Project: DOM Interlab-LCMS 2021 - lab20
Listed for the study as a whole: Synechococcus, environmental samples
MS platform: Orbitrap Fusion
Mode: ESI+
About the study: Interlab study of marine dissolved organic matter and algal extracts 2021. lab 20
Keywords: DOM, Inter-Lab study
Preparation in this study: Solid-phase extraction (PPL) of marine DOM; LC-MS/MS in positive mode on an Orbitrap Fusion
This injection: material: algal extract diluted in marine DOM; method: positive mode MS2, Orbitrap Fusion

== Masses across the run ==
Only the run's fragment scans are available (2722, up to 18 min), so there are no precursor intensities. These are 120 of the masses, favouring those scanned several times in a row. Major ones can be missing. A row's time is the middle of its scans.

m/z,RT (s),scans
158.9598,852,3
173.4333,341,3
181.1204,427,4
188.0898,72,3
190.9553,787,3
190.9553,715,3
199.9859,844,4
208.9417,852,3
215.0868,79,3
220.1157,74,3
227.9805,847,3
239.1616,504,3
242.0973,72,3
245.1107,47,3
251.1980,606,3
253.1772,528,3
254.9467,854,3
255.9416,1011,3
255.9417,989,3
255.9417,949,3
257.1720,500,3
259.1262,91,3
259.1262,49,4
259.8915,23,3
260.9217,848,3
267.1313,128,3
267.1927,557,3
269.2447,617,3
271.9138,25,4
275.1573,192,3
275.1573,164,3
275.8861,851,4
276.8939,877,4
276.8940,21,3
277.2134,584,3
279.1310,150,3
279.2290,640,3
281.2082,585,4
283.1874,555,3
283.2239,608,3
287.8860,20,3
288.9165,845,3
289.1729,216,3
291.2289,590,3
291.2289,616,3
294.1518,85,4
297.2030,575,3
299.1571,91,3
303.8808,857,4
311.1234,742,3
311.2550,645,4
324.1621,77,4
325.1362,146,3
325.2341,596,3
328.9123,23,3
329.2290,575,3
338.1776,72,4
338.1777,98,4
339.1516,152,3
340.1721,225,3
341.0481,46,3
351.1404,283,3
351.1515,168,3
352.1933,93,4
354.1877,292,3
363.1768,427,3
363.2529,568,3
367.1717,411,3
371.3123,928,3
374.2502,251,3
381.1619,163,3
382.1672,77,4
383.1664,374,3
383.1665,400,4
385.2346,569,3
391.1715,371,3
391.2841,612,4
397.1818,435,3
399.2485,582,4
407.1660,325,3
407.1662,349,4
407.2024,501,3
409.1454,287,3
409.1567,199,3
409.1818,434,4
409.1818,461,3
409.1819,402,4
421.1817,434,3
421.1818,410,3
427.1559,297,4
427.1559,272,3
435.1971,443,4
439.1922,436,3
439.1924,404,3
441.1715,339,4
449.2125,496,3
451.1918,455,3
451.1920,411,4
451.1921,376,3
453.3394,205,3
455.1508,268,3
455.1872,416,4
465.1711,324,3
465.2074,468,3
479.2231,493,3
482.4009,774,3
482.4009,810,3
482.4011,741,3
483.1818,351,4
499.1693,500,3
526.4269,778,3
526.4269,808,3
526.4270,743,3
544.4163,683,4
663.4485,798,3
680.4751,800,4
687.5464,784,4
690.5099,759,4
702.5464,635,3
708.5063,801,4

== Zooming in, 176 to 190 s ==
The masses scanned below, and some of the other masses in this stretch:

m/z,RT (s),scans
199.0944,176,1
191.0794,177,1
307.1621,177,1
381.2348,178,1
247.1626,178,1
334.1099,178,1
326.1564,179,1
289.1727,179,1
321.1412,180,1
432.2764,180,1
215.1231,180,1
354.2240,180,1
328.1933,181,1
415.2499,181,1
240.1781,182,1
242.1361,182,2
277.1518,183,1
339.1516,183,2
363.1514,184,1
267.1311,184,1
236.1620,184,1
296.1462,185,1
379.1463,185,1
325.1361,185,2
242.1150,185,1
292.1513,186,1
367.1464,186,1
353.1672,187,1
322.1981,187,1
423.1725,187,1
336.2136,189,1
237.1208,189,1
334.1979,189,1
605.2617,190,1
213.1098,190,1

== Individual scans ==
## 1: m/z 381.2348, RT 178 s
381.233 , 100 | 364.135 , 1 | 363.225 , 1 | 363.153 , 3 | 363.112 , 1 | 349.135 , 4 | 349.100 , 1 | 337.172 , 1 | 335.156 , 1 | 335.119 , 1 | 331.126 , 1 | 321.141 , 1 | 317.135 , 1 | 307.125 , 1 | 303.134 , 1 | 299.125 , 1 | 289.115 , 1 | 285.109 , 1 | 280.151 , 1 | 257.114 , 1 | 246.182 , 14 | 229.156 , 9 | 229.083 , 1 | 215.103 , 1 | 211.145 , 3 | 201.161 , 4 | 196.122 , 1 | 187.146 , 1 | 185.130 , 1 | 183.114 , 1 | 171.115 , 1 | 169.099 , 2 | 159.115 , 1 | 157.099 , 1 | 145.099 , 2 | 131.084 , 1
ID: Ranked ion formulas (unconfirmed): C20H33N2O5+ 0.77. The first would be C20H32N2O5 as [M+H]+. Assuming C20H33N2O5+: assigned ions: 337.172 C17H25N2O5+, 280.151 C15H22NO4+, 246.182 C16H24NO+, 229.156 C16H21O+, 201.161 C15H21+, 187.146 C14H19+, 185.130 C14H17+, 183.114 C14H15+, 171.115 C13H15+, 169.099 C13H13+, 159.115 C12H15+, 145.099 C11H13+, 131.084 C10H11+.

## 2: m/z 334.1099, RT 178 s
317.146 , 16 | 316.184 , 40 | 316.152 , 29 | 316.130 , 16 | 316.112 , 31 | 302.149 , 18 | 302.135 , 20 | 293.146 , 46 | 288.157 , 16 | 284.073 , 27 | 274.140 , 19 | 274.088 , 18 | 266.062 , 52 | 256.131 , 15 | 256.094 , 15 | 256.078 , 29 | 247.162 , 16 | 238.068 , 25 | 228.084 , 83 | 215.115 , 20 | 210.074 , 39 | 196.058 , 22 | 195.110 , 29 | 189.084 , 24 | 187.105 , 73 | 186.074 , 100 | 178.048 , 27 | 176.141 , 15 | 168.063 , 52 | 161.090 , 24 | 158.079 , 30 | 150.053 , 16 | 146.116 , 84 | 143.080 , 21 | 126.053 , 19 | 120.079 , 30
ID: The ion is C13H20NO9+.
Annotated peaks:
  284.073 C12H14NO7+
  274.088 C11H16NO7+
  266.062 C12H12NO6+
  256.078 C11H14NO6+
  238.068 C11H12NO5+
  228.084 C10H14NO5+
  210.074 C10H12NO4+
  196.058 C9H10NO4+
  186.074 C8H12NO4+
  178.048 C9H8NO3+
  168.063 C8H10NO3+
  158.079 C7H12NO3+
  150.053 C8H8NO2+
  146.116 C7H16NO2+
  126.053 C6H8NO2+
  120.079 C8H10N+

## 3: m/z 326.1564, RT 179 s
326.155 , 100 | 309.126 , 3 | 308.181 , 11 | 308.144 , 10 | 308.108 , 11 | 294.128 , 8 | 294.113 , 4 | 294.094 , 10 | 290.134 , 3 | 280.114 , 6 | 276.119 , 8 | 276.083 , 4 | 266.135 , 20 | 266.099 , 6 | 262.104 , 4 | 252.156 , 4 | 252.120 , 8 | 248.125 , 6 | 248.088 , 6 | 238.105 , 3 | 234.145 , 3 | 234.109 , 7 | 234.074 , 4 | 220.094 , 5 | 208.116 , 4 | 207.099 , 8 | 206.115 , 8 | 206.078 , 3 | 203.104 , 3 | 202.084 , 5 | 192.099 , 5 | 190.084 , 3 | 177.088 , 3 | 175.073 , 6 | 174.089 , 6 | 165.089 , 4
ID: The ion is C16H24NO6+.
Annotated peaks:
  326.155 precursor
  290.134 C16H20NO4+
  280.114 C14H18NO5+
  276.119 C15H18NO4+
  266.135 C14H20NO4+
  266.099 C13H16NO5+
  262.104 C14H16NO4+
  252.156 C14H22NO3+
  252.120 C13H18NO4+
  248.125 C14H18NO3+
  248.088 C13H14NO4+
  238.105 C12H16NO4+
  234.145 C14H20NO2+
  234.109 C13H16NO3+
  220.094 C12H14NO3+
  208.116 C8H18NO5+
  207.099 C12H15O3+
  206.115 C12H16NO2+
  206.078 C11H12NO3+
  203.104 C13H15O2+
  192.099 C11H14NO2+
  190.084 C11H12NO2+
  177.088 C11H13O2+
  175.073 C11H11O2+
  174.089 C11H12NO+
  165.089 C10H13O2+

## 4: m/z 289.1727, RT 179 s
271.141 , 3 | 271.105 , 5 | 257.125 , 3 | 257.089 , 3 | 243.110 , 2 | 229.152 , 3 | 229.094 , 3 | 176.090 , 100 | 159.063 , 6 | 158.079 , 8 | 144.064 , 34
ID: Likely formula C13H24N2O5 ([M+H]+, ion C13H25N2O5+). Likely class: Carboxylic acids and derivatives.
Annotated peaks:
  176.090 C7H14NO4+
  159.063 C7H11O4+
  158.079 C7H12NO3+
  144.064 C6H10NO3+

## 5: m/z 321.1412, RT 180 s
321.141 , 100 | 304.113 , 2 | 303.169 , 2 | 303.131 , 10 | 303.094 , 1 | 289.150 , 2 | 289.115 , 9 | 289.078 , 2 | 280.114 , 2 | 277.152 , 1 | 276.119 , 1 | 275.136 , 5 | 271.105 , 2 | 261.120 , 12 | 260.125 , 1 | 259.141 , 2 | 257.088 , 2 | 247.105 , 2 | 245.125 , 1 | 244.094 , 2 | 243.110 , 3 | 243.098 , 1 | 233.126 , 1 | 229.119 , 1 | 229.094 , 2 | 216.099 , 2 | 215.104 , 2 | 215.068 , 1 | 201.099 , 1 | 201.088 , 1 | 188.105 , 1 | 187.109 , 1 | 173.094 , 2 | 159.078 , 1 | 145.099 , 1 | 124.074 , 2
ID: The ion is C16H21N2O5+.
Annotated peaks:
  321.141 precursor
  303.131 C16H19N2O4+
  289.115 C15H17N2O4+
  280.114 C14H18NO5+
  277.152 C15H21N2O3+
  275.136 C15H19N2O3+
  271.105 C15H15N2O3+
  261.120 C14H17N2O3+
  260.125 C15H18NO3+
  259.141 C15H19N2O2+
  257.088 C14H13N2O3+
  247.105 C13H15N2O3+
  245.125 C14H17N2O2+
  244.094 C14H14NO3+
  243.110 C14H15N2O2+
  243.098 C15H15O3+
  233.126 C13H17N2O2+
  229.119 C15H17O2+
  229.094 C13H13N2O2+
  216.099 C13H14NO2+
  215.104 C14H15O2+
  215.068 C13H11O3+
  201.099 C12H13N2O+
  201.088 C13H13O2+
  188.105 C12H14NO+
  187.109 C13H15O+
  173.094 C12H13O+
  159.078 C11H11O+
  145.099 C11H13+
  124.074 C7H10NO+

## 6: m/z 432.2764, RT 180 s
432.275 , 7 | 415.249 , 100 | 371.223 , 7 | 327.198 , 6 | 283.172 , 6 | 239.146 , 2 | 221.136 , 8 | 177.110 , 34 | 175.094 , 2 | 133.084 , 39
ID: Likely Nonaethylene glycol, OCCOCCOCCOCCOCCOCCOCCOCCOCCO (C18H38O10, [M+NH4]+). Likely class: Organooxygen compounds.
Annotated peaks:
  432.275 precursor
  415.249 C18H39O10+
  371.223 C16H35O9+
  327.198 C14H31O8+
  283.172 C12H27O7+
  221.136 C10H21O5+
  177.110 C8H17O4+
  133.084 C6H13O3+
Structure candidates for C18H38O10 [M+NH4]+, most likely first:
  Nonaethylene glycol, OCCOCCOCCOCCOCCOCCOCCOCCOCCO: 89%
  something else: 11%

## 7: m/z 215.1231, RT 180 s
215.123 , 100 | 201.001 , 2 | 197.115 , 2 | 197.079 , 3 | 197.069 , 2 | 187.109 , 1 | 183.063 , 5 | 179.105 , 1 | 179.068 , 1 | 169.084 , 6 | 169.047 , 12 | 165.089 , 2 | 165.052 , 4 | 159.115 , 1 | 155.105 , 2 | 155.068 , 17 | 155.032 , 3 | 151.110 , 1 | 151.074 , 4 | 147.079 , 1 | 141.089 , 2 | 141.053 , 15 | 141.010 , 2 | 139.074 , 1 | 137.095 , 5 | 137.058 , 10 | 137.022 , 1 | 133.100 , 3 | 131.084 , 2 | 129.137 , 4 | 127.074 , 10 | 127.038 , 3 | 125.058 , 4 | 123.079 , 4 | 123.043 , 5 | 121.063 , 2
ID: Ion formula probably C7H15N6O2+. The call may need more than this one scan.

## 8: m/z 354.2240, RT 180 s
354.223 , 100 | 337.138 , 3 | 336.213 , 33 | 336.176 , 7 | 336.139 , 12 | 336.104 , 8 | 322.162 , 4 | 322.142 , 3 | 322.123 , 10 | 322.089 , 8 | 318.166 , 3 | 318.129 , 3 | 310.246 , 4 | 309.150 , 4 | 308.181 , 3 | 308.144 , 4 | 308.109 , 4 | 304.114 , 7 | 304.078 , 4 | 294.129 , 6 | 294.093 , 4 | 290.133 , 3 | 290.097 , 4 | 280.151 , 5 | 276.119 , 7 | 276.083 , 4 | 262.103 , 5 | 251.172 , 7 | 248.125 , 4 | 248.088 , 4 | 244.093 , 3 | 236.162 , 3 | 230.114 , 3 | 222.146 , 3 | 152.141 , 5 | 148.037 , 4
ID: Ion formula probably C19H32NO5+. The call may need more than this one scan.

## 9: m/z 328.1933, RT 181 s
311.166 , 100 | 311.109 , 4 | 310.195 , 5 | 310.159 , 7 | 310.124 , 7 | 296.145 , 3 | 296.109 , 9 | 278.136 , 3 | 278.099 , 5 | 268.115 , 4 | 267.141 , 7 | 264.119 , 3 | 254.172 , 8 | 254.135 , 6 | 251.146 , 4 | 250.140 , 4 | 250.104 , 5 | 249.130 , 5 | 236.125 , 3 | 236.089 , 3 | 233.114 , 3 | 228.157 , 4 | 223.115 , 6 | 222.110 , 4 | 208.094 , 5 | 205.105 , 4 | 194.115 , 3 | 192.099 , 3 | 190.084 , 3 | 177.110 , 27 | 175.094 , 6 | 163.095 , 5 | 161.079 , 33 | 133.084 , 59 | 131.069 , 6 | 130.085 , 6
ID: The ion is C13H30NO8+.
Annotated peaks:
  311.166 C13H27O8+
  267.141 C11H23O7+
  249.130 C11H21O6+
  228.157 C12H22NO3+
  223.115 C9H19O6+
  177.110 C8H17O4+
  175.094 C8H15O4+
  163.095 C7H15O4+
  161.079 C7H13O4+
  133.084 C6H13O3+
  131.069 C6H11O3+

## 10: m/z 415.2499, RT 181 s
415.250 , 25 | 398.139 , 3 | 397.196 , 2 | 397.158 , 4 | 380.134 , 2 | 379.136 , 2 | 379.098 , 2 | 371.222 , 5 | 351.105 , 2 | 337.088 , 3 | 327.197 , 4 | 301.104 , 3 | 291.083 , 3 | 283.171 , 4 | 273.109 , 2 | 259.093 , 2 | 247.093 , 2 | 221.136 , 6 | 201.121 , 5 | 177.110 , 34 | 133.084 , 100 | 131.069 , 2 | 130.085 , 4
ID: Appears at about the same time as scan 6, and together they fit one molecule, C18H38O10, as [M+NH4]+ there and [M+H]+ here. Likely Nonaethylene glycol, OCCOCCOCCOCCOCCOCCOCCOCCOCCO (C18H38O10, [M+H]+).
Annotated peaks:
  415.250 precursor
  371.222 C16H35O9+
  221.136 C10H21O5+
  177.110 C8H17O4+
  133.084 C6H13O3+
Structure candidates for C18H38O10 [M+H]+, most likely first:
  Nonaethylene glycol, OCCOCCOCCOCCOCCOCCOCCOCCOCCO: 83%
  something else: 17%

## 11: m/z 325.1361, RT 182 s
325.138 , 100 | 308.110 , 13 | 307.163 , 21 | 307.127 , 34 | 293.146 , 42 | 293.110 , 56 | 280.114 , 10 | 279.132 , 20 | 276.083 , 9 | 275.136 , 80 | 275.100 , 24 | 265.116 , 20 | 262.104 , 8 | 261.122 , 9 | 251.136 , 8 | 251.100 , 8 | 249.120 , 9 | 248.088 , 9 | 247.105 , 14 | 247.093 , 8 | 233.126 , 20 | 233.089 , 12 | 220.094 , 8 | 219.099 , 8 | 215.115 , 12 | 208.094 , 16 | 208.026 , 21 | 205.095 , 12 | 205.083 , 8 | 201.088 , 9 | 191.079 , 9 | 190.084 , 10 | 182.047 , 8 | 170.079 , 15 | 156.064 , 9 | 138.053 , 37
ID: The ion is C15H21N2O6+.
Annotated peaks:
  325.138 precursor
  308.110 C15H18NO6+
  293.110 C14H17N2O5+
  276.083 C14H14NO5+
  275.100 C14H15N2O4+
  265.116 C13H17N2O4+
  262.104 C14H16NO4+
  251.136 C13H19N2O3+
  251.100 C12H15N2O4+
  249.120 C13H17N2O3+
  248.088 C13H14NO4+
  247.105 C13H15N2O3+
  247.093 C14H15O4+
  233.126 C13H17N2O2+
  233.089 C12H13N2O3+
  220.094 C12H14NO3+
  219.099 C13H15O3+
  215.115 C13H15N2O+
  208.094 C11H14NO3+
  205.095 C11H13N2O2+
  205.083 C12H13O3+
  201.088 C13H13O2+
  191.079 C10H11N2O2+
  190.084 C11H12NO2+
  170.079 C8H12NO3+
  156.064 C7H10NO3+
  138.053 C7H8NO2+

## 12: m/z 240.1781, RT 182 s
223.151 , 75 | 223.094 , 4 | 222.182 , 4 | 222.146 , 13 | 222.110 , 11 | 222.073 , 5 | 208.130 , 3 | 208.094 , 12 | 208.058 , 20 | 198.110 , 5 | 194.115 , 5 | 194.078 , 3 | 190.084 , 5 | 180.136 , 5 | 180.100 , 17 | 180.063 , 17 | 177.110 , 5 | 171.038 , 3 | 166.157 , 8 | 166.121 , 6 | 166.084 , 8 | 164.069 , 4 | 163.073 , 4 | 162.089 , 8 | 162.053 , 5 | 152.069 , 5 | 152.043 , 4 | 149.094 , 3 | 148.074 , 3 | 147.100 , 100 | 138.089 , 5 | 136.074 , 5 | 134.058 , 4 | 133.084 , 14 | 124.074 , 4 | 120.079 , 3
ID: Tentatively Tetraglyme, COCCOCCOCCOCCOC or a related isomer (C10H22O5, [M+NH4]+).
Annotated peaks:
  223.151 C10H23O5+
  177.110 C8H17O4+
  147.100 C7H15O3+
Structure candidates for C10H22O5 [M+NH4]+, most likely first:
  Tetraglyme, COCCOCCOCCOCCOC: 13%
  something else: 87%

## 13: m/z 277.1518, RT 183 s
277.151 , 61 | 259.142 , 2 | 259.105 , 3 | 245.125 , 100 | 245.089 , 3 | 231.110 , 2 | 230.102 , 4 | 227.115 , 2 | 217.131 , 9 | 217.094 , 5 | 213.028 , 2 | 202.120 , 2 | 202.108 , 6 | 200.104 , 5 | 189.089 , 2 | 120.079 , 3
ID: Ion formula probably C15H21N2O3+.
Annotated peaks:
  277.151 precursor
  245.125 C14H17N2O2+
  217.131 C13H17N2O+
  217.094 C12H13N2O2+
  200.104 C13H14NO+

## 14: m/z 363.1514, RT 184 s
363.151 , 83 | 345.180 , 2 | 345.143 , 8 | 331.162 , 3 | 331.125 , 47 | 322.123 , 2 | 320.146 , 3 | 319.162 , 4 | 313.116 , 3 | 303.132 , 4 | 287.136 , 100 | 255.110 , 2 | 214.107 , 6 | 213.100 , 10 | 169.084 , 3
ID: The ion is C18H23N2O6+.
Annotated peaks:
  363.151 precursor
  331.125 C17H19N2O5+
  287.136 C16H19N2O3+
  213.100 C13H13N2O+

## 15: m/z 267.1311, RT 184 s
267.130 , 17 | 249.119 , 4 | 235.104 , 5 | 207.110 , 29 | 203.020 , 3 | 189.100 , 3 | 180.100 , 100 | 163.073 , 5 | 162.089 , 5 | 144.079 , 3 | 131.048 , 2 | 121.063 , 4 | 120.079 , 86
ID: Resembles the [M+H]+ spectrum of 3-hydroxypentanoyl phenylalanine (CCC(O)CC(=O)NC(Cc1ccccc1)C(=O)O, m/z 266.1387); the precursor differs by +N -CH. Ion C13H19N2O4+, neutral C13H18N2O4. The scaffold is a hypothesis.
Annotated peaks:
  267.130 precursor
  207.110 C11H15N2O2+
  189.100 C11H13N2O+
  180.100 C10H14NO2+
  163.073 C10H11O2+
  131.048 C9H7O+
  121.063 C8H9O+
  120.079 C8H10N+

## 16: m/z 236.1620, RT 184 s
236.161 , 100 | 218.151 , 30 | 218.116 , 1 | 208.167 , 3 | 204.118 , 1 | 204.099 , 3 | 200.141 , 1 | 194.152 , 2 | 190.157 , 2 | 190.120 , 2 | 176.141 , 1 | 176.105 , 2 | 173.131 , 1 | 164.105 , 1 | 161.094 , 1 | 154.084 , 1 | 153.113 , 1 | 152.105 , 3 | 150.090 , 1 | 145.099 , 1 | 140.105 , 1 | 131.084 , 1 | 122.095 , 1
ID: The ion is C14H22NO2+.
Annotated peaks:
  236.161 precursor
  218.151 C14H20NO+
  208.167 C13H22NO+
  200.141 C14H18N+
  194.152 C12H20NO+
  190.157 C13H20N+
  190.120 C12H16NO+
  176.141 C12H18N+
  176.105 C11H14NO+
  164.105 C10H14NO+
  152.105 C9H14NO+

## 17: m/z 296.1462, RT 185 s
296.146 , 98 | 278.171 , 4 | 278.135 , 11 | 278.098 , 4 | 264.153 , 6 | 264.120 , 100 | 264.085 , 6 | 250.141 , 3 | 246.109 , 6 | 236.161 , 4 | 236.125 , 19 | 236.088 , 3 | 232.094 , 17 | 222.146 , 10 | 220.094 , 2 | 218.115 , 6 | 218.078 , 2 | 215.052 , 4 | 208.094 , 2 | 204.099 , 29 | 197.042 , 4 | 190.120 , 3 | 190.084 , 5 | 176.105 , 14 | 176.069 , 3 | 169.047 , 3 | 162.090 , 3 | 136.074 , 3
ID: Likely formula C15H21NO5 ([M+H]+, ion C15H22NO5+).
Annotated peaks:
  296.146 precursor
  278.135 C15H20NO4+
  264.120 C14H18NO4+
  246.109 C14H16NO3+
  236.125 C13H18NO3+
  232.094 C13H14NO3+
  222.146 C13H20NO2+
  218.115 C13H16NO2+
  204.099 C12H14NO2+
  190.084 C11H12NO2+
  176.105 C11H14NO+

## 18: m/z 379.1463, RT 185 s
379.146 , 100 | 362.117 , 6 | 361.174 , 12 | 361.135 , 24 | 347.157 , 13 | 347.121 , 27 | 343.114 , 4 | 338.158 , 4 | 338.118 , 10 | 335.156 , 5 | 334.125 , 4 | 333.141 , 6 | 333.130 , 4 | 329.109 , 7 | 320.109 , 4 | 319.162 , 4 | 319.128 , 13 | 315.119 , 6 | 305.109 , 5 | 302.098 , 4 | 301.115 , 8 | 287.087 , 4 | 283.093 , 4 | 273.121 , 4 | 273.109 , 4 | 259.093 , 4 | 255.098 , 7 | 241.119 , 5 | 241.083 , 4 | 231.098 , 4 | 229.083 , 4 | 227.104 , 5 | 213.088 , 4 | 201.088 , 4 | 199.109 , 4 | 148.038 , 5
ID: Ion formula probably C18H23N2O7+.
Annotated peaks:
  379.146 precursor
  361.135 C18H21N2O6+
  347.121 C17H19N2O6+
  335.156 C17H23N2O5+
  334.125 C17H20NO6+
  333.141 C17H21N2O5+
  329.109 C17H17N2O5+
  320.109 C16H18NO6+
  305.109 C15H17N2O5+
  302.098 C16H16NO5+
  301.115 C16H17N2O4+
  287.087 C16H15O5+
  283.093 C17H15O4+
  273.121 C15H17N2O3+
  273.109 C16H17O4+
  259.093 C15H15O4+
  255.098 C16H15O3+
  241.119 C16H17O2+
  241.083 C15H13O3+
  231.098 C14H15O3+
  229.083 C14H13O3+
  227.104 C15H15O2+
  213.088 C14H13O2+
  201.088 C13H13O2+
  199.109 C14H15O+
  148.038 C8H6NO2+

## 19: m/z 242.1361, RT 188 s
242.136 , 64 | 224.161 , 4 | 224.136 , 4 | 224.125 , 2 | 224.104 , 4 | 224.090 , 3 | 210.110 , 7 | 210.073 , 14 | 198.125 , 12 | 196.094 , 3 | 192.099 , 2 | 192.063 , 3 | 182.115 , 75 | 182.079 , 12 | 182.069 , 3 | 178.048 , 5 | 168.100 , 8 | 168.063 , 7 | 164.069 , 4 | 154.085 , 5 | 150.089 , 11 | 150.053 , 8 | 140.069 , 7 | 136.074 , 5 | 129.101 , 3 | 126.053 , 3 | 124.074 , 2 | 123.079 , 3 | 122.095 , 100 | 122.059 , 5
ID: Likely formula C12H19NO4 ([M+H]+, ion C12H20NO4+).
Annotated peaks:
  242.136 precursor
  210.110 C11H16NO3+
  182.115 C10H16NO2+
  182.079 C9H12NO3+
  168.100 C9H14NO2+
  168.063 C8H10NO3+
  164.069 C9H10NO2+
  154.085 C8H12NO2+
  150.089 C9H12NO+
  140.069 C7H10NO2+
  136.074 C8H10NO+
  122.095 C8H12N+
  122.059 C7H8NO+

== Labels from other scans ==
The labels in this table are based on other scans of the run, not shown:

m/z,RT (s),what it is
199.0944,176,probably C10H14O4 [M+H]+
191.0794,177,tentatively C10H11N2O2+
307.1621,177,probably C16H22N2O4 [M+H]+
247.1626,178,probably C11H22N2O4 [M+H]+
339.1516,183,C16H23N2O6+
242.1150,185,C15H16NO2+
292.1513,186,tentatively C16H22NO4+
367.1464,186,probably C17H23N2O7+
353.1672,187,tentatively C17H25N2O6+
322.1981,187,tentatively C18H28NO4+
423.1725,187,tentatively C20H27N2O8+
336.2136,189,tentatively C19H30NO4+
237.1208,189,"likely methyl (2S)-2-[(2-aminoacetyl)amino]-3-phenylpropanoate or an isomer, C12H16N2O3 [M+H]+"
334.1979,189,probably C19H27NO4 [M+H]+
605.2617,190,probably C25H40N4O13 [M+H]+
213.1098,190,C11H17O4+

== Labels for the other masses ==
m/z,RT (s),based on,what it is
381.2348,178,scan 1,unlabelled
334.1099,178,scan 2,C13H20NO9+
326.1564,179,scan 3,C16H24NO6+
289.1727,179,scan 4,probably C13H24N2O5 [M+H]+
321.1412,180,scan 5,C16H21N2O5+
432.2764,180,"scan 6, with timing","probably [M+NH4]+ of the molecule that gives 415.2499 (likely Nonaethylene glycol), usually a lab contaminant"
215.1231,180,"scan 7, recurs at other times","tentatively C7H15N6O2+ (perhaps background, or a peak's tail)"
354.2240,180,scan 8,tentatively C19H32NO5+
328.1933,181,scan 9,"C13H30NO8+, in a PEG-type series, so probably a contaminant"
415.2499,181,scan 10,"likely Nonaethylene glycol, C18H38O10 [M+H]+, usually a lab contaminant"
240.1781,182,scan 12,"tentatively Tetraglyme or an isomer, C10H22O5 [M+NH4]+, usually a lab contaminant"
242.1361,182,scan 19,probably C12H19NO4 [M+H]+
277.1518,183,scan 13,tentatively C15H21N2O3+
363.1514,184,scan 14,C18H23N2O6+
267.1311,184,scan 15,probably C13H18N2O4 [M+H]+
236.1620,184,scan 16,C14H22NO2+
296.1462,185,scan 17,probably C15H21NO5 [M+H]+
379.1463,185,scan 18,tentatively C18H23N2O7+
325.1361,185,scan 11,C15H21N2O6+

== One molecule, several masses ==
- At 181 s, 2 masses probably come from one molecule, likely Nonaethylene glycol (C18H38O10), usually a lab contaminant: 415.2499 [M+H]+ and 432.2764 [M+NH4]+.